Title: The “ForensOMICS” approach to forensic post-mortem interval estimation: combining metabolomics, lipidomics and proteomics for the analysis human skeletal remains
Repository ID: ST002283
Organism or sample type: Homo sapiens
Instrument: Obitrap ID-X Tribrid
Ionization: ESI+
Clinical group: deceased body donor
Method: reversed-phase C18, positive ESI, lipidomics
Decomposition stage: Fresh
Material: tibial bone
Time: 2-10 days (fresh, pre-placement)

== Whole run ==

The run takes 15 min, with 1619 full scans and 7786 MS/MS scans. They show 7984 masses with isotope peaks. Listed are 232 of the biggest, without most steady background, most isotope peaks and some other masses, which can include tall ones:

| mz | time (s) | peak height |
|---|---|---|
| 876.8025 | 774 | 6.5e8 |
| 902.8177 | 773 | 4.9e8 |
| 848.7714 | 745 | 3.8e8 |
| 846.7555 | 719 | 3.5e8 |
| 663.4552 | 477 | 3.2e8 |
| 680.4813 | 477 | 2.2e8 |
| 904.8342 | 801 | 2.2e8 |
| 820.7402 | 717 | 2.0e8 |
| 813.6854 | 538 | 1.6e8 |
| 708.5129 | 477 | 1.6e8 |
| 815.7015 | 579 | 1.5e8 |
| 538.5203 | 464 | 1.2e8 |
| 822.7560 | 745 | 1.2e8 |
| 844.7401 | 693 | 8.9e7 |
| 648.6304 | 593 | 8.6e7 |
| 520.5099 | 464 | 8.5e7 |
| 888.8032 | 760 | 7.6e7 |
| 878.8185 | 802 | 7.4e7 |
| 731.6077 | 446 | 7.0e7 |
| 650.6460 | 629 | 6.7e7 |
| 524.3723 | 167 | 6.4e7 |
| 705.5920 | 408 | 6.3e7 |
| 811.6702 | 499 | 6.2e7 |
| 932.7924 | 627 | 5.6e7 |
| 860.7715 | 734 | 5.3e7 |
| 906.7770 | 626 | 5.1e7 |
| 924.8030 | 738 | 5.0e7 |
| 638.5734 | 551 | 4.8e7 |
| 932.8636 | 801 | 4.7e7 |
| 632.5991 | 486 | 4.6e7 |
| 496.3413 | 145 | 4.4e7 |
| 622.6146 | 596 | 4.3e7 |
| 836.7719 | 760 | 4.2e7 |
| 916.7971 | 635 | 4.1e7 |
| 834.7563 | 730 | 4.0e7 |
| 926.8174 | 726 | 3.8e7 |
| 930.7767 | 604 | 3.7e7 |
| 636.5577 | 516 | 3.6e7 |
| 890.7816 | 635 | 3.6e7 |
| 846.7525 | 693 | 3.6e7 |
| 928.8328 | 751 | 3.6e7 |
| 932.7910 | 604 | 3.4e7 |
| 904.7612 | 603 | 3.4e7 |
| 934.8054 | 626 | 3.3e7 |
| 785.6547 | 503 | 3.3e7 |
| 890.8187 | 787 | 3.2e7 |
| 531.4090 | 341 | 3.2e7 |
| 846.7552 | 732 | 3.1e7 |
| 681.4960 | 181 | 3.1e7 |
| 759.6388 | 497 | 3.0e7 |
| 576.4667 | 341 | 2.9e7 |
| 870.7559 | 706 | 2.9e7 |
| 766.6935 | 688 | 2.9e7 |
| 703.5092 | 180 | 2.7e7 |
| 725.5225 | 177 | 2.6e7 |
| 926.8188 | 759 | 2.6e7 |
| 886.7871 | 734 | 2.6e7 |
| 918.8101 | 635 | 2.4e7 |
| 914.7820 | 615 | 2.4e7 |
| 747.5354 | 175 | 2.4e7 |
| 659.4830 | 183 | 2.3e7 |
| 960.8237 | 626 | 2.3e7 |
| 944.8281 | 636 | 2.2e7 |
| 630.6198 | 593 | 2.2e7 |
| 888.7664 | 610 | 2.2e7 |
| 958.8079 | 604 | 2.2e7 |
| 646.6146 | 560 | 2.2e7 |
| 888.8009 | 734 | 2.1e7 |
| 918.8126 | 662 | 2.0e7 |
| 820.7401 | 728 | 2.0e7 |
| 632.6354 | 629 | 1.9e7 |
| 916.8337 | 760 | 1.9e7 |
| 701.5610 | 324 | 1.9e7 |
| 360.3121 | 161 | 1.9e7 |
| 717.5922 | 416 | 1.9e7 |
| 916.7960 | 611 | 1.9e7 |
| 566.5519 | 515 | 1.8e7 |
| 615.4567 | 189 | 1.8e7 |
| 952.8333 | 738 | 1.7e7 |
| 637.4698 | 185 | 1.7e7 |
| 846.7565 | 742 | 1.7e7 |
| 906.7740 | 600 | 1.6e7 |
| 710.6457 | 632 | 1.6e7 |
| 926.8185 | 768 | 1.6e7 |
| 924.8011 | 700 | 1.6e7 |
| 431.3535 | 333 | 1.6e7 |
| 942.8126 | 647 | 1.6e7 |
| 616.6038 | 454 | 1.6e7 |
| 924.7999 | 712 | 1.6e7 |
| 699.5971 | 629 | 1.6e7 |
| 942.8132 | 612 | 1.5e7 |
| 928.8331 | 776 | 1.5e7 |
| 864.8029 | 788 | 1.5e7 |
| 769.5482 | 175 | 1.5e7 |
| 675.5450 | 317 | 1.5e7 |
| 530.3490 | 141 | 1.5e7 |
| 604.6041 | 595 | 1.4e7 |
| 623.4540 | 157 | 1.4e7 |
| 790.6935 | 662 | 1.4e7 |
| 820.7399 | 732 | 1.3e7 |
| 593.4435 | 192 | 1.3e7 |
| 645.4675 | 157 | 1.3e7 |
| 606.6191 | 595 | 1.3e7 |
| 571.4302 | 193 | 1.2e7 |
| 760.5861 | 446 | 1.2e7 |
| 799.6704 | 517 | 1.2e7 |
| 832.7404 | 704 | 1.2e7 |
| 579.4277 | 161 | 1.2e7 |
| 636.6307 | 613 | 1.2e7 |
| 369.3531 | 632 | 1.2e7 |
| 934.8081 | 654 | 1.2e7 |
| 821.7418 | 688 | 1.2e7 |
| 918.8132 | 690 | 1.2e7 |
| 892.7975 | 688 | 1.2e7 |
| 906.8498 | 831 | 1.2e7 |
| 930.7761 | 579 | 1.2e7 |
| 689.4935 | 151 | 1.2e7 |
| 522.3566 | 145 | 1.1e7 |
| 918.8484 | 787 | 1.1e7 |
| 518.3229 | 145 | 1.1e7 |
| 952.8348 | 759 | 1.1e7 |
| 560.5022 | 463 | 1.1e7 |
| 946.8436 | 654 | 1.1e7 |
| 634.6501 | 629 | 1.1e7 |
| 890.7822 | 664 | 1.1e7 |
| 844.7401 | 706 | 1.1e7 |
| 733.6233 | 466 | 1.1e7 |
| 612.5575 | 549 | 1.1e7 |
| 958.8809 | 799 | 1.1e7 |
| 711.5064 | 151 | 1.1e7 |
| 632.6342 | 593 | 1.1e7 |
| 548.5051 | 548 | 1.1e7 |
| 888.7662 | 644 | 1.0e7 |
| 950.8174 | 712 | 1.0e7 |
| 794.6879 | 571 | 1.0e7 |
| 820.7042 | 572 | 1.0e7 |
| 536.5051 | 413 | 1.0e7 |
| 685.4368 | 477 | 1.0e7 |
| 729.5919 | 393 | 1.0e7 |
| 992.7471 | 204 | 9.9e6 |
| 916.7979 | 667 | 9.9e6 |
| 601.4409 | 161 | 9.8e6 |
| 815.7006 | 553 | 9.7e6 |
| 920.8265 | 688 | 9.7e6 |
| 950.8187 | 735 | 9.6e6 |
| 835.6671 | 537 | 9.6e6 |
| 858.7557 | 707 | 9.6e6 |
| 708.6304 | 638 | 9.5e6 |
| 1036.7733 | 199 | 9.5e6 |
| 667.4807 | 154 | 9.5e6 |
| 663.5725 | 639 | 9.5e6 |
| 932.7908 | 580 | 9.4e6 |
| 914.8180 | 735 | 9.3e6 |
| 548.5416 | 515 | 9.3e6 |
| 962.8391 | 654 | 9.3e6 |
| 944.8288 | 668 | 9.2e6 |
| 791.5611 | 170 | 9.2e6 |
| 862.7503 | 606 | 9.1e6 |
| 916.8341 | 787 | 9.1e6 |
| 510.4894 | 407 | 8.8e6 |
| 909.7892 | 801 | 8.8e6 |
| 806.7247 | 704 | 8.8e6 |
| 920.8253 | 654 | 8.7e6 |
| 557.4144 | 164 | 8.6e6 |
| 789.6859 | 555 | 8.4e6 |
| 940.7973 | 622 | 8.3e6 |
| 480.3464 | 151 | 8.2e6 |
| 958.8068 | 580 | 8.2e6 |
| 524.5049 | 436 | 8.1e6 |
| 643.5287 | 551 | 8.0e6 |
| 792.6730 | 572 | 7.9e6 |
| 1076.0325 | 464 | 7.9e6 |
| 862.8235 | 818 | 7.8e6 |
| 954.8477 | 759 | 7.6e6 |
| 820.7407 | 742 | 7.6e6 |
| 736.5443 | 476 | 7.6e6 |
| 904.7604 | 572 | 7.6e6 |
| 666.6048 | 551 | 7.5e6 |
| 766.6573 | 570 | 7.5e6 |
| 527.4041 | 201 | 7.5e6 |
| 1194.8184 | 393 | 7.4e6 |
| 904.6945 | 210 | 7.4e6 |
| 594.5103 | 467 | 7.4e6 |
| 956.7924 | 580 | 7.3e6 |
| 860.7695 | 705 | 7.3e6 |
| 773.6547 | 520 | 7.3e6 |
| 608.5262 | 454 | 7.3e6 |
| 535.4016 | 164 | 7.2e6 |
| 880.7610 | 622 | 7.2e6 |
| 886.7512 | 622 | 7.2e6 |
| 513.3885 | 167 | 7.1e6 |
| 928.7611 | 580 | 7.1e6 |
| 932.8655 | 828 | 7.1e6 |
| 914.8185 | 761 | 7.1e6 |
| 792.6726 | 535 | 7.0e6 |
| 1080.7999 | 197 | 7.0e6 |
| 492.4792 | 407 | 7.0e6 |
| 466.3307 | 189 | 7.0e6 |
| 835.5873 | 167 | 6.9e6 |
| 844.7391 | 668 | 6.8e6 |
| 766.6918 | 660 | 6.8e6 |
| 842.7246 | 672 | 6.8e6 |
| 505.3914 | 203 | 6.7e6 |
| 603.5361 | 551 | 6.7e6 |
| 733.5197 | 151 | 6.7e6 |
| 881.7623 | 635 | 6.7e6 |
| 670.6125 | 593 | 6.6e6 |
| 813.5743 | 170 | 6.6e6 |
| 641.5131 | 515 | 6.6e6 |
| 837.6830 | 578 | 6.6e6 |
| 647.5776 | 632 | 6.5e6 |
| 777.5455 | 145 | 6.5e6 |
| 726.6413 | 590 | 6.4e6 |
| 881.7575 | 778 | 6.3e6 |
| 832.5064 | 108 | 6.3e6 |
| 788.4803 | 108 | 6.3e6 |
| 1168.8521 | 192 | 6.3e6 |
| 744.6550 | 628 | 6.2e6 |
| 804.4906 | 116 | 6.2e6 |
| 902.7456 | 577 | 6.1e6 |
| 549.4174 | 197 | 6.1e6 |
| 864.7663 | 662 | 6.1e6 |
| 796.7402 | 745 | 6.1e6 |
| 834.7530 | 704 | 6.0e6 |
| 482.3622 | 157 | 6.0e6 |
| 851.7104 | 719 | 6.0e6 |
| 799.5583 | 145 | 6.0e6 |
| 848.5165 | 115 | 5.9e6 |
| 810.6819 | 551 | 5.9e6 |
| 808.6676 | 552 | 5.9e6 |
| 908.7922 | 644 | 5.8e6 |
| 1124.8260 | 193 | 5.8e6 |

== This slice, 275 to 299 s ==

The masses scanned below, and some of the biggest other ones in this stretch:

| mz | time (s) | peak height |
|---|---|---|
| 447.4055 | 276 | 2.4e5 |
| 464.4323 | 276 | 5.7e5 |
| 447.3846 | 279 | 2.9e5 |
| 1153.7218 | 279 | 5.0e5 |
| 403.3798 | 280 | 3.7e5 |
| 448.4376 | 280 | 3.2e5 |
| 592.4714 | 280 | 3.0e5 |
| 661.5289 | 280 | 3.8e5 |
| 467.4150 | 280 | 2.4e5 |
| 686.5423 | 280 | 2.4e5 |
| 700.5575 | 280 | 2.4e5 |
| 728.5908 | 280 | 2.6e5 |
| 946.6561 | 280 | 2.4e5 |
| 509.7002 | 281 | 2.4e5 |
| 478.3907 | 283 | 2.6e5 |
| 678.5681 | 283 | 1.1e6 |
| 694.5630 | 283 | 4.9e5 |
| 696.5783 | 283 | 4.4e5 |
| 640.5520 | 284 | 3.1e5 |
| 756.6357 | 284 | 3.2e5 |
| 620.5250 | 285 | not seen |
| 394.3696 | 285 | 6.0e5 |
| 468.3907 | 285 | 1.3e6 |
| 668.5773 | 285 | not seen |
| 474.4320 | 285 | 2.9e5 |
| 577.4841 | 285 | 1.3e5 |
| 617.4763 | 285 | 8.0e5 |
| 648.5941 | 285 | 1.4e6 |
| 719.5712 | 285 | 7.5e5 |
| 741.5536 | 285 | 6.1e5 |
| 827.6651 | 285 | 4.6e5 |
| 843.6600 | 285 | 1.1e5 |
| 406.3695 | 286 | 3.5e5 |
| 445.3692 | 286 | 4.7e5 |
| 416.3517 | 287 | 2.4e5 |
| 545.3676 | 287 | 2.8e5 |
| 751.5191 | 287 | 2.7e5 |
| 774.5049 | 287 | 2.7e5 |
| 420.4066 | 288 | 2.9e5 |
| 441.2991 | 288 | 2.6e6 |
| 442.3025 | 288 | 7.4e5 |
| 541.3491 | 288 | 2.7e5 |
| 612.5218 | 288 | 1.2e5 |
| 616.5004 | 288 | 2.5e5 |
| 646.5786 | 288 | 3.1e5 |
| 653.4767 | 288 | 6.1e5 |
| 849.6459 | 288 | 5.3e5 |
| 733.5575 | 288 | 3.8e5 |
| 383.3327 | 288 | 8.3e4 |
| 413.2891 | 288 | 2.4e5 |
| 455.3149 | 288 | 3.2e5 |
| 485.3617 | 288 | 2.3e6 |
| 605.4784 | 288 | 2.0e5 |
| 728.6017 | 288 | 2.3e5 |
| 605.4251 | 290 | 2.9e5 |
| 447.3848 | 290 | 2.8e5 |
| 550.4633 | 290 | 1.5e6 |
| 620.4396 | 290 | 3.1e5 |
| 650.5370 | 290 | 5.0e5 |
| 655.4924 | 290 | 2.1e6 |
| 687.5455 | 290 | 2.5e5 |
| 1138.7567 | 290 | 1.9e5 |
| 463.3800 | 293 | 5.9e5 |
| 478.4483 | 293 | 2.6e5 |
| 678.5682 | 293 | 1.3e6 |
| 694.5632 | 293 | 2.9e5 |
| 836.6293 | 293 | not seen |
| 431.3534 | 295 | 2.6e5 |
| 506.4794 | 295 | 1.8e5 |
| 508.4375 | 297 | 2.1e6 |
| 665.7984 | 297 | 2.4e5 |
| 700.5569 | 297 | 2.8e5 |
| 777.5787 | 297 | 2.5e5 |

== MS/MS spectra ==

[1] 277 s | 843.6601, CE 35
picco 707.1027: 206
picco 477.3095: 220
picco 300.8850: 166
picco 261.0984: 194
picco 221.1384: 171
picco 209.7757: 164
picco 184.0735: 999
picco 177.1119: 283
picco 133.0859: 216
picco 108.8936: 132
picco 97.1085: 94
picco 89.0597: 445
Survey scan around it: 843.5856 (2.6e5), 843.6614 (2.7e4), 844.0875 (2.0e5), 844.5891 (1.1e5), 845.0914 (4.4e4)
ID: Low-mass fragments fit 89.0597 C4H9O2+. Commonly read as 89.0597 (polyethylene glycol unit), though other structures fit. The spectrum may be mixed.

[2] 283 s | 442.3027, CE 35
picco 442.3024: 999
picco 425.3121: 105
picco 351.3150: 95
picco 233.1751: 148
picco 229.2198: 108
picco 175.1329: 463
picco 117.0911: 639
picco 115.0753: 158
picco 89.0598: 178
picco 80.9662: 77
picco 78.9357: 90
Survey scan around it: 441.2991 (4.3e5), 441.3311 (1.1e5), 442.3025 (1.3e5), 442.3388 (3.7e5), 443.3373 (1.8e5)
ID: Tentative composition C26H42NaO4+. The selected precursor is its M+1 isotope peak. (p = 0.63) The spectrum may be mixed.

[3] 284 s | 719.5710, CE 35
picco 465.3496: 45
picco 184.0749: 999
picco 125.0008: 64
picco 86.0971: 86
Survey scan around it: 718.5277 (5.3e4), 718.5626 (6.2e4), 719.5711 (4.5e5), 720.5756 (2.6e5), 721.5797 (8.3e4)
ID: C39H80N2O7P+; most likely C39H79N2O7P as [M+H]+. No structure assigned. (p = 0.86).
Assigned peaks: 184.0749 = C12H10NO+ | 125.0008 = C2H6O4P+ | 86.0971 = C5H12N+

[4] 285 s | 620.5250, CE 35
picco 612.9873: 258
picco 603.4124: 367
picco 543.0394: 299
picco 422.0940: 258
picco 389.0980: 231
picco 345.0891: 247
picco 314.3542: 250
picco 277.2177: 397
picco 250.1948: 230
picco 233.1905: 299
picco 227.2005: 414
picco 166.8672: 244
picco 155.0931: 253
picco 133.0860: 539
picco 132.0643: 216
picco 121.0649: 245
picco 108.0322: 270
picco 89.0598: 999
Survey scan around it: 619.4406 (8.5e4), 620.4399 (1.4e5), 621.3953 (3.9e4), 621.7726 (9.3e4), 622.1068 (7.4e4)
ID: Low-mass fragments fit 155.0931 C6H11N4O+, 121.0649 C8H9O+, 89.0598 C4H9O2+. Commonly read as 89.0598 (polyethylene glycol unit), though other structures fit.

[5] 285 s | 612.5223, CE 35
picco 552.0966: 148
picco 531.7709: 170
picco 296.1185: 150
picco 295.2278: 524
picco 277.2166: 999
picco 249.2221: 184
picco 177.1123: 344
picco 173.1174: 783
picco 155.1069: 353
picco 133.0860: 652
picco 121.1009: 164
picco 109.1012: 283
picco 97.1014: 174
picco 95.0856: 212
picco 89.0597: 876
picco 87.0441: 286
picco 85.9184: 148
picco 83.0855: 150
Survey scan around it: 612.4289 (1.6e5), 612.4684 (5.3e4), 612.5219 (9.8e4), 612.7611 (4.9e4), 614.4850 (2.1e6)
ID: C36H70NO6+; most likely C36H66O6 as [M+NH4]+. No structure assigned. This scan alone may not settle the call. (p = 0.82) The spectrum may be mixed.
Assigned peaks: 295.2278 = C18H31O3+ | 277.2166 = C18H29O2+ | 249.2221 = C17H29O+ | 173.1174 = C9H17O3+ | 155.1069 = C9H15O2+ | 121.1009 = C9H13+ | 109.1012 = C8H13+ | 97.1014 = C7H13+ | 95.0856 = C7H11+ | 87.0441 = C4H7O2+ | 83.0855 = C6H11+

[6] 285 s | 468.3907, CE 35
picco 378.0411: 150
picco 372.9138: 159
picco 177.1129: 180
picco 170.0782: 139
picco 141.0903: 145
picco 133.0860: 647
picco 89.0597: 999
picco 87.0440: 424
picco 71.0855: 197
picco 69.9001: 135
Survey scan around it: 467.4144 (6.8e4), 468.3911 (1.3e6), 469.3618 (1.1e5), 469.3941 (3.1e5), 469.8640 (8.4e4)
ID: Tentative composition C24H54NO7+. This scan alone may not settle the call. (p = 0.70).
Assigned peaks: 141.0903 = C8H13O2+ | 87.0440 = C4H7O2+ | 71.0855 = C5H11+
Ranked candidates for C24H50O7 [M+NH4]+: Hexaethylene glycol monododecyl ether, CCCCCCCCCCCCOCCOCCOCCOCCOCCOCCO: 25% | CCCCCCCCCCCCCOCC(O)COCCOCCOCCOCCO: 5% | none of these: 70%

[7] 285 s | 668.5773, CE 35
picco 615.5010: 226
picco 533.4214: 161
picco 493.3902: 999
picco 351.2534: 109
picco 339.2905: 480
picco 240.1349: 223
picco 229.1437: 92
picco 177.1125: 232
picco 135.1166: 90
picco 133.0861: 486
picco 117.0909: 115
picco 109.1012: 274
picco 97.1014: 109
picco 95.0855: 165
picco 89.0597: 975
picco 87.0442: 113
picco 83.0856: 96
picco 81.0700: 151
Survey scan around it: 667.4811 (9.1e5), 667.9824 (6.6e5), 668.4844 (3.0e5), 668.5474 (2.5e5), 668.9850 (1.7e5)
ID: Low-mass fragments fit 135.1166 C10H15+, 117.0909 C6H13O2+, 109.1012 C8H13+, 97.1014 C7H13+, 95.0855 C7H11+, 89.0597 C4H9O2+, 87.0442 C4H7O2+, 83.0856 C6H11+, 81.0700 C6H9+. Commonly read as 89.0597 (polyethylene glycol unit), though other structures fit.

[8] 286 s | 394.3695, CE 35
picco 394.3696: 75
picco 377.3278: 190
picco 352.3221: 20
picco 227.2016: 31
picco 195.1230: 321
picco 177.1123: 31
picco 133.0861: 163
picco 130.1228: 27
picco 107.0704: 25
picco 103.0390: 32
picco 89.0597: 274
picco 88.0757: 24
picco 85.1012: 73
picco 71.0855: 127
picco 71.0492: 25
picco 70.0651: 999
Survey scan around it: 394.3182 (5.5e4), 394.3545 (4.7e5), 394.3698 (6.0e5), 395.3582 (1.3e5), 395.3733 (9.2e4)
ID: Low-mass fragments fit 89.0597 C4H9O2+, 85.1012 C6H13+, 71.0855 C5H11+, 70.0651 C4H8N+. Commonly read as 89.0597 (polyethylene glycol unit), 70.0651 (proline immonium), though other structures fit.

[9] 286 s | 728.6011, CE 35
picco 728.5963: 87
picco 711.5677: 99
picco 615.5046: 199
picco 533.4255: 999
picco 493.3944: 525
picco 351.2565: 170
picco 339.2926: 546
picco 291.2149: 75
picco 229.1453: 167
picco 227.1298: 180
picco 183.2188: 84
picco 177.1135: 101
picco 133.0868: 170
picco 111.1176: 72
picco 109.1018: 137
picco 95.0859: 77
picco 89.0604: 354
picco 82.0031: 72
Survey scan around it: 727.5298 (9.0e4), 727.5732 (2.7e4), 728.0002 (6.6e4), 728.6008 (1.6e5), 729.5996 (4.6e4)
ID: Low-mass fragments fit 109.1018 C8H13+, 95.0859 C7H11+, 89.0604 C4H9O2+. Commonly read as 89.0604 (polyethylene glycol unit), though other structures fit.

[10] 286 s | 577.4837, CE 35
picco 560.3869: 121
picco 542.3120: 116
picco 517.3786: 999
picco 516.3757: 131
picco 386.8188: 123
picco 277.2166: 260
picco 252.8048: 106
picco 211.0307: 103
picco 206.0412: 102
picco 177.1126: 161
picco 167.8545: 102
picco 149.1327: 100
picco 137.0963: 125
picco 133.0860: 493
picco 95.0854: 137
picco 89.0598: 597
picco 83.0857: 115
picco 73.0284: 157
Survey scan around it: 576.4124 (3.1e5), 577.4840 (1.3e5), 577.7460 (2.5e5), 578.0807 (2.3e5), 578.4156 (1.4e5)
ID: Composition C36H65O5+; not identified further. This scan alone may not settle the call. (p = 0.96) The spectrum may be mixed.
Assigned peaks: 277.2166 = C18H29O2+ | 149.1327 = C11H17+ | 137.0963 = C9H13O+ | 95.0854 = C7H11+ | 83.0857 = C6H11+ | 73.0284 = C3H5O2+

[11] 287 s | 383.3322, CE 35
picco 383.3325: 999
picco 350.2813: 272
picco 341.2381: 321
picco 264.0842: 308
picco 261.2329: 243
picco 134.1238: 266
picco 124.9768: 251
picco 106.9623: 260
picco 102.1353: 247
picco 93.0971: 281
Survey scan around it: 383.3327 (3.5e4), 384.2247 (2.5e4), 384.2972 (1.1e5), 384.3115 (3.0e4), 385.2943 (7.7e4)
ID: Composition C27H43O+; not identified further. This scan alone may not settle the call. Much of the strong signal is not assigned to this ion.

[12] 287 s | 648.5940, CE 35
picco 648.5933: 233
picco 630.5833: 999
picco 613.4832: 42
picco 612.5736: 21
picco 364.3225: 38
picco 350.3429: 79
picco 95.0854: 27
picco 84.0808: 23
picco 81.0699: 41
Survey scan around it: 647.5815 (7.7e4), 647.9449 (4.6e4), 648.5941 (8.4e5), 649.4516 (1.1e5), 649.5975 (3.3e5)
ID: C41H78NO4+; most likely C41H77NO4 as [M+H]+. No structure assigned. (p = 0.87).
Assigned peaks: 648.5933 = C41H78NO4+ precursor | 630.5833 = C41H76NO3+ (loss of H2O) | 350.3429 = C23H44NO+ | 81.0699 = C6H9+

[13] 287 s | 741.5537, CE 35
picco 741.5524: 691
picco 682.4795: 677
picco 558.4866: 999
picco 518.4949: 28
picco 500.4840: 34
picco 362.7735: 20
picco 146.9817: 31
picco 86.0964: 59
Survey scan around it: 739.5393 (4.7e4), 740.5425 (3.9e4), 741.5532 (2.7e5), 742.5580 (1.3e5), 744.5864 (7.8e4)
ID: Elutes with scan 3, and together they fit one molecule, C39H79N2O7P, as [M+H]+ there and [M+Na]+ here. The ion is then C39H79N2NaO7P+.
Assigned peaks: 741.5524 = C39H79N2NaO7P+ precursor | 682.4795 = C36H70NNaO7P+ (loss of C3H9N) | 86.0964 = C5H12N+

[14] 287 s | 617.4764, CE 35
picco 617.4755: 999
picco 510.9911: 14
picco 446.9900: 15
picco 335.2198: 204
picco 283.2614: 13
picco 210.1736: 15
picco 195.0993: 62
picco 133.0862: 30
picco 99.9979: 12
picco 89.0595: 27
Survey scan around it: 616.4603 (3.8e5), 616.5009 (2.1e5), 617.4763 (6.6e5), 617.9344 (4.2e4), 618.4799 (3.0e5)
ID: C36H66NaO6+; most likely C36H66O6 as [M+Na]+. No structure assigned. This ion alone may not settle the call. (p = 0.83).
Assigned peaks: 617.4755 = C36H66NaO6+ precursor | 335.2198 = C18H32NaO4+ | 195.0993 = C9H16NaO3+

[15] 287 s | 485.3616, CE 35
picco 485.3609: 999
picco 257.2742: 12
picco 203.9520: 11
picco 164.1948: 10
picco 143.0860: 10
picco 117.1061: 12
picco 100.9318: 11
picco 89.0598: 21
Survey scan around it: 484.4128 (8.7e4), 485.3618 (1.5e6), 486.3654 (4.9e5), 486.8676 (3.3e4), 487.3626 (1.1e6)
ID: Tentative composition C29H50NaO4+. This ion alone may not settle the call.

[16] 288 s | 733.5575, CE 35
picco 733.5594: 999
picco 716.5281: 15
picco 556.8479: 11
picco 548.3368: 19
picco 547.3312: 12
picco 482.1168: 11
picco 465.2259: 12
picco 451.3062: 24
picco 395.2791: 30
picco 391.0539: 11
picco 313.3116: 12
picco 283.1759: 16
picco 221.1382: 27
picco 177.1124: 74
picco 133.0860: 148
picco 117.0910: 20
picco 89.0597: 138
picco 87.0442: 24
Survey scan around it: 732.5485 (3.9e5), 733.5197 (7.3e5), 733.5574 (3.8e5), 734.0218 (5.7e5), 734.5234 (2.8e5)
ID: Low-mass fragments fit 117.0910 C6H13O2+, 89.0597 C4H9O2+, 87.0442 C4H7O2+. Commonly read as 89.0597 (polyethylene glycol unit), though other structures fit. The spectrum may be mixed.

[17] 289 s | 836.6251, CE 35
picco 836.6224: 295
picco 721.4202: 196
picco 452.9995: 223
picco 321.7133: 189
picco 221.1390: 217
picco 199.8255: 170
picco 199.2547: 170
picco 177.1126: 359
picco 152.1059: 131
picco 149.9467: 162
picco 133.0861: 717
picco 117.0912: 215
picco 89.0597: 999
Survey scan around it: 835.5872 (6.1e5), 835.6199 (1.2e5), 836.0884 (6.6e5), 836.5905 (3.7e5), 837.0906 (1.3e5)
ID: Low-mass fragments fit 117.0912 C6H13O2+, 89.0597 C4H9O2+. Commonly read as 89.0597 (polyethylene glycol unit), though other structures fit.

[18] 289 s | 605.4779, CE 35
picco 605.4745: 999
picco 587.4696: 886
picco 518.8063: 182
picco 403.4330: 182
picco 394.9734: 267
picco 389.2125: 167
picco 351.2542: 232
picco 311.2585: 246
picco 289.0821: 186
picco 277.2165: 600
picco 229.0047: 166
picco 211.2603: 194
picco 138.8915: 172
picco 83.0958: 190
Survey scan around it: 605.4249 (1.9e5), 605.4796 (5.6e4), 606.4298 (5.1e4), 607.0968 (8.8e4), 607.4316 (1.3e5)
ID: Tentative composition C37H65O6+. (p = 0.56) The spectrum may be mixed.
Assigned peaks: 605.4745 = C37H65O6+ precursor | 587.4696 = C37H63O5+ (loss of H2O) | 351.2542 = C21H35O4+ | 311.2585 = C19H35O3+ | 277.2165 = C18H29O2+

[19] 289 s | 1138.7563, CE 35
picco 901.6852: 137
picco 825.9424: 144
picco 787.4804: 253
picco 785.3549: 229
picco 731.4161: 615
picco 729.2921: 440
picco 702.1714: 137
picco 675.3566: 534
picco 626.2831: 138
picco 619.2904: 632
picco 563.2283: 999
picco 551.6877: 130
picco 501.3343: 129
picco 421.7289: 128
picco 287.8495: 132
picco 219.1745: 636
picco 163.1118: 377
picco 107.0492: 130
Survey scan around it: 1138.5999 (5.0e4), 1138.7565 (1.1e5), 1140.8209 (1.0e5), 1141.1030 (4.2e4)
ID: Low-mass fragments fit 163.1118 C11H15O+, 107.0492 C7H7O+.

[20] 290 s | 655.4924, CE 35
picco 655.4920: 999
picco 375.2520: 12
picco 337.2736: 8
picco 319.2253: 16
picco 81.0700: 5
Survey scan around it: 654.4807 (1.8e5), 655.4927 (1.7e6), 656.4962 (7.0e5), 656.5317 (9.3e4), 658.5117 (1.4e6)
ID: C39H68NaO6+; most likely C39H68O6 as [M+Na]+. No structure assigned. (p = 0.77).
Assigned peaks: 655.4920 = C39H68NaO6+ precursor | 337.2736 = C21H37O3+ | 319.2253 = C18H32NaO3+ | 81.0700 = C6H9+

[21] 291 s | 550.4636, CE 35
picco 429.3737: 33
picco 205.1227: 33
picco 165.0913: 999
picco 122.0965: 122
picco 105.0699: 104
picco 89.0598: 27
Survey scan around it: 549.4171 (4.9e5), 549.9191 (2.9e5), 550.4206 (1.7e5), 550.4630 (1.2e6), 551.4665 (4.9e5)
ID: Tentative composition C37H60NO2+. (p = 0.60).
Assigned peaks: 165.0913 = C10H13O2+ | 122.0965 = C8H12N+ | 105.0699 = C8H9+

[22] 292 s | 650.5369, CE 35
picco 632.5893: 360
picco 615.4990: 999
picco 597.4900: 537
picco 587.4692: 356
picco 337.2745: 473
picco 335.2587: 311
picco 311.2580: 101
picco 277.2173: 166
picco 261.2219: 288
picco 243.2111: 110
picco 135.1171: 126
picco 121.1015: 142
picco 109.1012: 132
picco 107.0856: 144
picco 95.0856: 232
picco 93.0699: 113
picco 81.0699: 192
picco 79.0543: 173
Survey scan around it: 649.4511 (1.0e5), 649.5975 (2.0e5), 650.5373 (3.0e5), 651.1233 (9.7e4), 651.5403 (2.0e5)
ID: Elutes with scan 20, and together they fit one molecule, C39H68O6, as [M+Na]+ there and [M+NH4]+ here. So this ion is probably C39H72NO6+.
Assigned peaks: 615.4990 = C39H67O5+ (loss of H2O + NH3) | 597.4900 = C39H65O4+ (loss of 2 H2O + NH3) | 587.4692 = C37H63O5+ | 337.2745 = C21H37O3+ | 335.2587 = C21H35O3+ | 311.2580 = C19H35O3+ | 277.2173 = C18H29O2+ | 261.2219 = C18H29O+ | 243.2111 = C18H27+ | 135.1171 = C10H15+ | 121.1015 = C9H13+ | 109.1012 = C8H13+ | 107.0856 = C8H11+ | 95.0856 = C7H11+ | 93.0699 = C7H9+ | 81.0699 = C6H9+ | 79.0543 = C6H7+

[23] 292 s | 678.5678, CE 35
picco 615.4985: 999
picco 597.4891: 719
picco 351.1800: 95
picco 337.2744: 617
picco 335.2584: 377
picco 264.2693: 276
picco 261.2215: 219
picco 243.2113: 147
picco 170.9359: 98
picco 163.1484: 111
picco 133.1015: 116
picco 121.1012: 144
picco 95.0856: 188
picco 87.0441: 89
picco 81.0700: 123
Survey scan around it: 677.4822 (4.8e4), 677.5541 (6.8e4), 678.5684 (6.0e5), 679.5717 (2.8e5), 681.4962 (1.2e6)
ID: Composition C41H76NO6+; not identified further. (p = 0.97). Likely class: Glycerolipids.
Assigned peaks: 615.4985 = C39H67O5+ | 597.4891 = C39H65O4+ | 351.1800 = C19H27O6+ | 337.2744 = C21H37O3+ | 335.2584 = C21H35O3+ | 264.2693 = C18H34N+ | 261.2215 = C18H29O+ | 243.2113 = C18H27+ | 163.1484 = C12H19+ | 121.1012 = C9H13+ | 95.0856 = C7H11+ | 87.0441 = C4H7O2+ | 81.0700 = C6H9+

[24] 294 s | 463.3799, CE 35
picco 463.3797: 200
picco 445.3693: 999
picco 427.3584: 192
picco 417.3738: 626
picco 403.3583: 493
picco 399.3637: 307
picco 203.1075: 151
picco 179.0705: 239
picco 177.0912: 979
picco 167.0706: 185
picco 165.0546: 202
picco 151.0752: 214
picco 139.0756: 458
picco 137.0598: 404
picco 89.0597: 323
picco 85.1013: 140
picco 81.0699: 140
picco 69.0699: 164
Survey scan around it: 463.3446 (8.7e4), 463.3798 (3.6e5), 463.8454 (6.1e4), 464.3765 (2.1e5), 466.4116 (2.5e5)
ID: C29H51O4+; most likely C29H50O4 as [M+H]+. No structure assigned. (p = 0.84).
Assigned peaks: 463.3797 = C29H51O4+ precursor | 445.3693 = C29H49O3+ (loss of H2O) | 427.3584 = C29H47O2+ (loss of 2 H2O) | 417.3738 = C28H49O2+ (loss of CH2O2) | 403.3583 = C27H47O2+ (loss of C2H4O2) | 399.3637 = C28H47O+ (loss of CH2O2 + H2O) | 203.1075 = C13H15O2+ | 179.0705 = C10H11O3+ | 177.0912 = C11H13O2+ | 167.0706 = C9H11O3+ | 165.0546 = C9H9O3+ | 151.0752 = C9H11O2+ | 139.0756 = C8H11O2+ | 137.0598 = C8H9O2+ | 85.1013 = C6H13+ | 81.0699 = C6H9+ | 69.0699 = C5H9+
Ranked candidates for C29H50O4 [M+H]+: Alpha-Tocospiro A, CC(=O)C1(O)C(C)=C(C)C(=O)C12CCC(C)(CCCC(C)CCCC(C)CCCC(C)C)O2: 6% | CC(=O)C12OC(C)(CCCC(C)CCCC(C)CCCC(C)C)CCC1(O)C(=O)C(C)=C2C: 5% | CC1=C(C)C(=O)C2(CCC(C)(O)CCCC(C)CCCC(C)CCCC(C)C)OC2(C)C1=O: 3% | none of these: 86%

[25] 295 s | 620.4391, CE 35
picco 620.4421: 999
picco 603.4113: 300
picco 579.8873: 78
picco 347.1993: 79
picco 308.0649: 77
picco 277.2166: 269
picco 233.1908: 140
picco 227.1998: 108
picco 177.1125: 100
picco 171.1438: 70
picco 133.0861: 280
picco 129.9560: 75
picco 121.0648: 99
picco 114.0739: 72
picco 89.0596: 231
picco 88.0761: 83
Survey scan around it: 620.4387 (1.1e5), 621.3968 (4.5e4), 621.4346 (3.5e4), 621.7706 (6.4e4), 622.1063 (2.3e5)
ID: Precursor loses NH3 to 603.4113. Low-mass fragments fit 121.0648 C8H9O+, 89.0596 C4H9O2+, 88.0761 C4H10NO+. Commonly read as 89.0596 (polyethylene glycol unit), though other structures fit.

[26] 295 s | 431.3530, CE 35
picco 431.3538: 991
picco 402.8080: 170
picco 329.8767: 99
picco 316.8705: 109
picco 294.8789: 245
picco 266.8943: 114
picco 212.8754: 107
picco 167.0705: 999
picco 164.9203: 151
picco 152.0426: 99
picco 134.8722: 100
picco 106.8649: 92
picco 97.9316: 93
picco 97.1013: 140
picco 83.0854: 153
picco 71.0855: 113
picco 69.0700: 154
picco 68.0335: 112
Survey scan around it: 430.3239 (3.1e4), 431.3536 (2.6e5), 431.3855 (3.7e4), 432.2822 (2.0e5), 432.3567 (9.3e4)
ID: Composition C28H47O3+; not identified further. This scan alone may not settle the call. (p = 0.97).
Assigned peaks: 431.3538 = C28H47O3+ precursor | 167.0705 = C9H11O3+ | 97.1013 = C7H13+ | 83.0854 = C6H11+ | 71.0855 = C5H11+ | 69.0700 = C5H9+
Ranked candidates for C28H46O3 [M+H]+: CC(=CCC1=C(O)C(C)=C(C)C(=O)C1=O)CCCC(C)CCCC(C)CCCC(C)C: 11% | CC1=C(C)C2=C(CCC(C)(CCCC(C)CCCC(C)CCCC(C)C)O2)C(=O)C1=O: 5% | COC1=C(CC=C(C)CCCC(C)CCCC(C)CCCC(C)C)C(=O)C(C)=CC1=O: 3% | Cc1c(O)cc2c(c1C=O)OC(C)(CCCC(C)CCCC(C)CCCC(C)C)CC2: 3% | COC1=CC(=O)C(C)=C(CC=C(C)CCCC(C)CCCC(C)CCCC(C)C)C1=O (in silico): 3% | none of these: 75%

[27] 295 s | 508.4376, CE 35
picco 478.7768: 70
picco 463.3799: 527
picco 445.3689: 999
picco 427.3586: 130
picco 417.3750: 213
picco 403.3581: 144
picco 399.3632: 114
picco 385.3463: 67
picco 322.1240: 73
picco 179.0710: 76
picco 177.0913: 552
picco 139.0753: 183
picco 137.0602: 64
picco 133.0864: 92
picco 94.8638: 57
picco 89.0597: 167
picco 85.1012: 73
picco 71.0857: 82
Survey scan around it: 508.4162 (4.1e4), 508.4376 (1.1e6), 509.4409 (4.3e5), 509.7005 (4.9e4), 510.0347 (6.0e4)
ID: Tentative composition C31H58NO4+. (p = 0.51).
Assigned peaks: 463.3799 = C29H51O4+ (loss of C2H7N) | 445.3689 = C29H49O3+ | 427.3586 = C29H47O2+ | 403.3581 = C27H47O2+ | 399.3632 = C28H47O+ | 179.0710 = C10H11O3+ | 177.0913 = C11H13O2+ | 139.0753 = C8H11O2+ | 137.0602 = C8H9O2+ | 85.1012 = C6H13+ | 71.0857 = C5H11+

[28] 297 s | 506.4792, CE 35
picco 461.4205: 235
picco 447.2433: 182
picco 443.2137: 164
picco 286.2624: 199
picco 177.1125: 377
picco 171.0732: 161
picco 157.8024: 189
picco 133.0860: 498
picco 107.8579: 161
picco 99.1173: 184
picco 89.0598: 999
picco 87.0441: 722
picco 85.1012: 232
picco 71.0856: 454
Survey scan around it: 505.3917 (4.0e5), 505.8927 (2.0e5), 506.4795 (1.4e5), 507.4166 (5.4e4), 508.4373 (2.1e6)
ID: Tentative composition C29H64NO5+. (p = 0.62) The spectrum may be mixed.
Assigned peaks: 461.4205 = C27H57O5+ (loss of C2H7N) | 99.1173 = C7H15+ | 87.0441 = C4H7O2+ | 85.1012 = C6H13+ | 71.0856 = C5H11+
Ranked candidates for C29H60O5 [M+NH4]+: 1-[2-[2-[2-(2-pentoxyethoxy)ethoxy]ethoxy]ethoxy]hexadecane, CCCCCCCCCCCCCCCCOCCOCCOCCOCCOCCCCC: 13% | 1-[2-[2-[2-(2-octoxyethoxy)ethoxy]ethoxy]ethoxy]tridecane, CCCCCCCCCCCCCOCCOCCOCCOCCOCCCCCCCC: 7% | none of these: 80%

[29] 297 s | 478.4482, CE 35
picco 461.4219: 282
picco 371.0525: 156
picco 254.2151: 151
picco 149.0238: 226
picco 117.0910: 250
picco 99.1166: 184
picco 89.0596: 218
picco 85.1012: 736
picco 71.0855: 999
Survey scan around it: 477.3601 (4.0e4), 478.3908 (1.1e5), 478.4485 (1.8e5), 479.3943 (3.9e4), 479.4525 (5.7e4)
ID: Precursor loses NH3 to 461.4219. Low-mass fragments fit 117.0910 C6H13O2+, 99.1166 C7H15+, 89.0596 C4H9O2+, 85.1012 C6H13+, 71.0855 C5H11+. Commonly read as 89.0596 (polyethylene glycol unit), though other structures fit.

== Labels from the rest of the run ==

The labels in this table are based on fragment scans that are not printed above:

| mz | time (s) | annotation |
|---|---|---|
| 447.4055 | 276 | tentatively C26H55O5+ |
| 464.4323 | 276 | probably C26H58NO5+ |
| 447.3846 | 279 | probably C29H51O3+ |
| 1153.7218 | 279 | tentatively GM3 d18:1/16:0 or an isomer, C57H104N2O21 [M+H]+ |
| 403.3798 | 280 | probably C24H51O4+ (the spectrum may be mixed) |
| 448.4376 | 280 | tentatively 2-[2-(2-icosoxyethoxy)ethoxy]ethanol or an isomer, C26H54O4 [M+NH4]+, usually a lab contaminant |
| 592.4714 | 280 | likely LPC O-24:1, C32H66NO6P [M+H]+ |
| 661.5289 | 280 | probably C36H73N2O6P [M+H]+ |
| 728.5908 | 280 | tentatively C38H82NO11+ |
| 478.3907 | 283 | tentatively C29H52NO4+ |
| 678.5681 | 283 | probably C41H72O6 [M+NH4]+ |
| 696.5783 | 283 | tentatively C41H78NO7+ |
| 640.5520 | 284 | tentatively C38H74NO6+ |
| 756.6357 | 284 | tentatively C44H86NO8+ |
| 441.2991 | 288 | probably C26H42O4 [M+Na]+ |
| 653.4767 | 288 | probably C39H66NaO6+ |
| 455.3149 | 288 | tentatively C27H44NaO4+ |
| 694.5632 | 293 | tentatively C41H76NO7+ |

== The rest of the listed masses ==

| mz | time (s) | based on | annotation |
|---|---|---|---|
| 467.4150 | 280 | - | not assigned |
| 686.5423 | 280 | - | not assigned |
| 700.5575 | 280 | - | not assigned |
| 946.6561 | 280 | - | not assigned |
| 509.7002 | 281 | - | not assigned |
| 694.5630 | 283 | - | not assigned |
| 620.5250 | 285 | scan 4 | not assigned |
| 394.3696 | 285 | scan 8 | not assigned |
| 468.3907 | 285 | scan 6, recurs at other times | tentatively C24H54NO7+ (perhaps background, or a peak's tail) |
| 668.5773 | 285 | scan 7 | not assigned |
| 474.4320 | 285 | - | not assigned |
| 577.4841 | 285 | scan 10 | probably C36H65O5+ (the spectrum may be mixed) |
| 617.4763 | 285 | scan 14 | probably C36H66O6 [M+Na]+ |
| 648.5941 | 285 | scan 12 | probably C41H77NO4 [M+H]+ |
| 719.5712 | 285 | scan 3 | probably C39H79N2O7P [M+H]+ |
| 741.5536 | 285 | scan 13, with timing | probably [M+Na]+ of the molecule that gives 719.5712 (C39H79N2O7P) |
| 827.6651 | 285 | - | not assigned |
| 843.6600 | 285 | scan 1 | not assigned |
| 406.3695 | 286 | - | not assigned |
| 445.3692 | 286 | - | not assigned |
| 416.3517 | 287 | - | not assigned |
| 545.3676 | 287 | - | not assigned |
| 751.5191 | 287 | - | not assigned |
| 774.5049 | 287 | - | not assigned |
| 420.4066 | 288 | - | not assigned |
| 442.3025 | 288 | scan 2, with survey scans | probably an isotope peak of 441.2991 |
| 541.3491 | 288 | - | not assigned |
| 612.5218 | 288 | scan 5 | probably C36H66O6 [M+NH4]+ (the spectrum may be mixed) |
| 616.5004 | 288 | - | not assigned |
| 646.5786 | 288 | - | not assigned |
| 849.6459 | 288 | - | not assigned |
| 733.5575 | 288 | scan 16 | not assigned |
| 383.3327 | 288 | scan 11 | probably C27H43O+ (the spectrum may be mixed) |
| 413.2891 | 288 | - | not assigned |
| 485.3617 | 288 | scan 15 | tentatively C29H50NaO4+ |
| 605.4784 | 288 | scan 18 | tentatively C37H65O6+ (the spectrum may be mixed) |
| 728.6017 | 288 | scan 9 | not assigned |
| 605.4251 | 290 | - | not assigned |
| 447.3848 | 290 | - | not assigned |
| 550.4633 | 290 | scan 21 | tentatively C37H60NO2+ |
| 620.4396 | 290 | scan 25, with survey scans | probably an isotope peak of 619.4406 |
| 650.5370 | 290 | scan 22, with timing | probably [M+NH4]+ of the molecule that gives 655.4924 (C39H68O6) |
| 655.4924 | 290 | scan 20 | probably C39H68O6 [M+Na]+ |
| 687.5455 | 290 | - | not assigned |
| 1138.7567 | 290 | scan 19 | not assigned |
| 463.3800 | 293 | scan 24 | probably C29H50O4 [M+H]+ |
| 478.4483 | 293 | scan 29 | not assigned |
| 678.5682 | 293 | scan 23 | C41H76NO6+ |
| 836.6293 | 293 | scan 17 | not assigned |
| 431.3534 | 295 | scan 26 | probably C28H47O3+ |
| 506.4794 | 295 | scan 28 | tentatively C29H64NO5+ (the spectrum may be mixed) |
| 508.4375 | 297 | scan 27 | tentatively C31H58NO4+ |
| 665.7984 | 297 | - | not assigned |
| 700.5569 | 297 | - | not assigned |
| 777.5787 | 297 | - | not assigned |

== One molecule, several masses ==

- At 285 s, 2 masses probably come from one molecule, C39H79N2O7P: 719.5712 [M+H]+ and 741.5536 [M+Na]+.
- At 290 s, 2 masses probably come from one molecule, C39H68O6: 655.4924 [M+Na]+ and 650.5370 [M+NH4]+.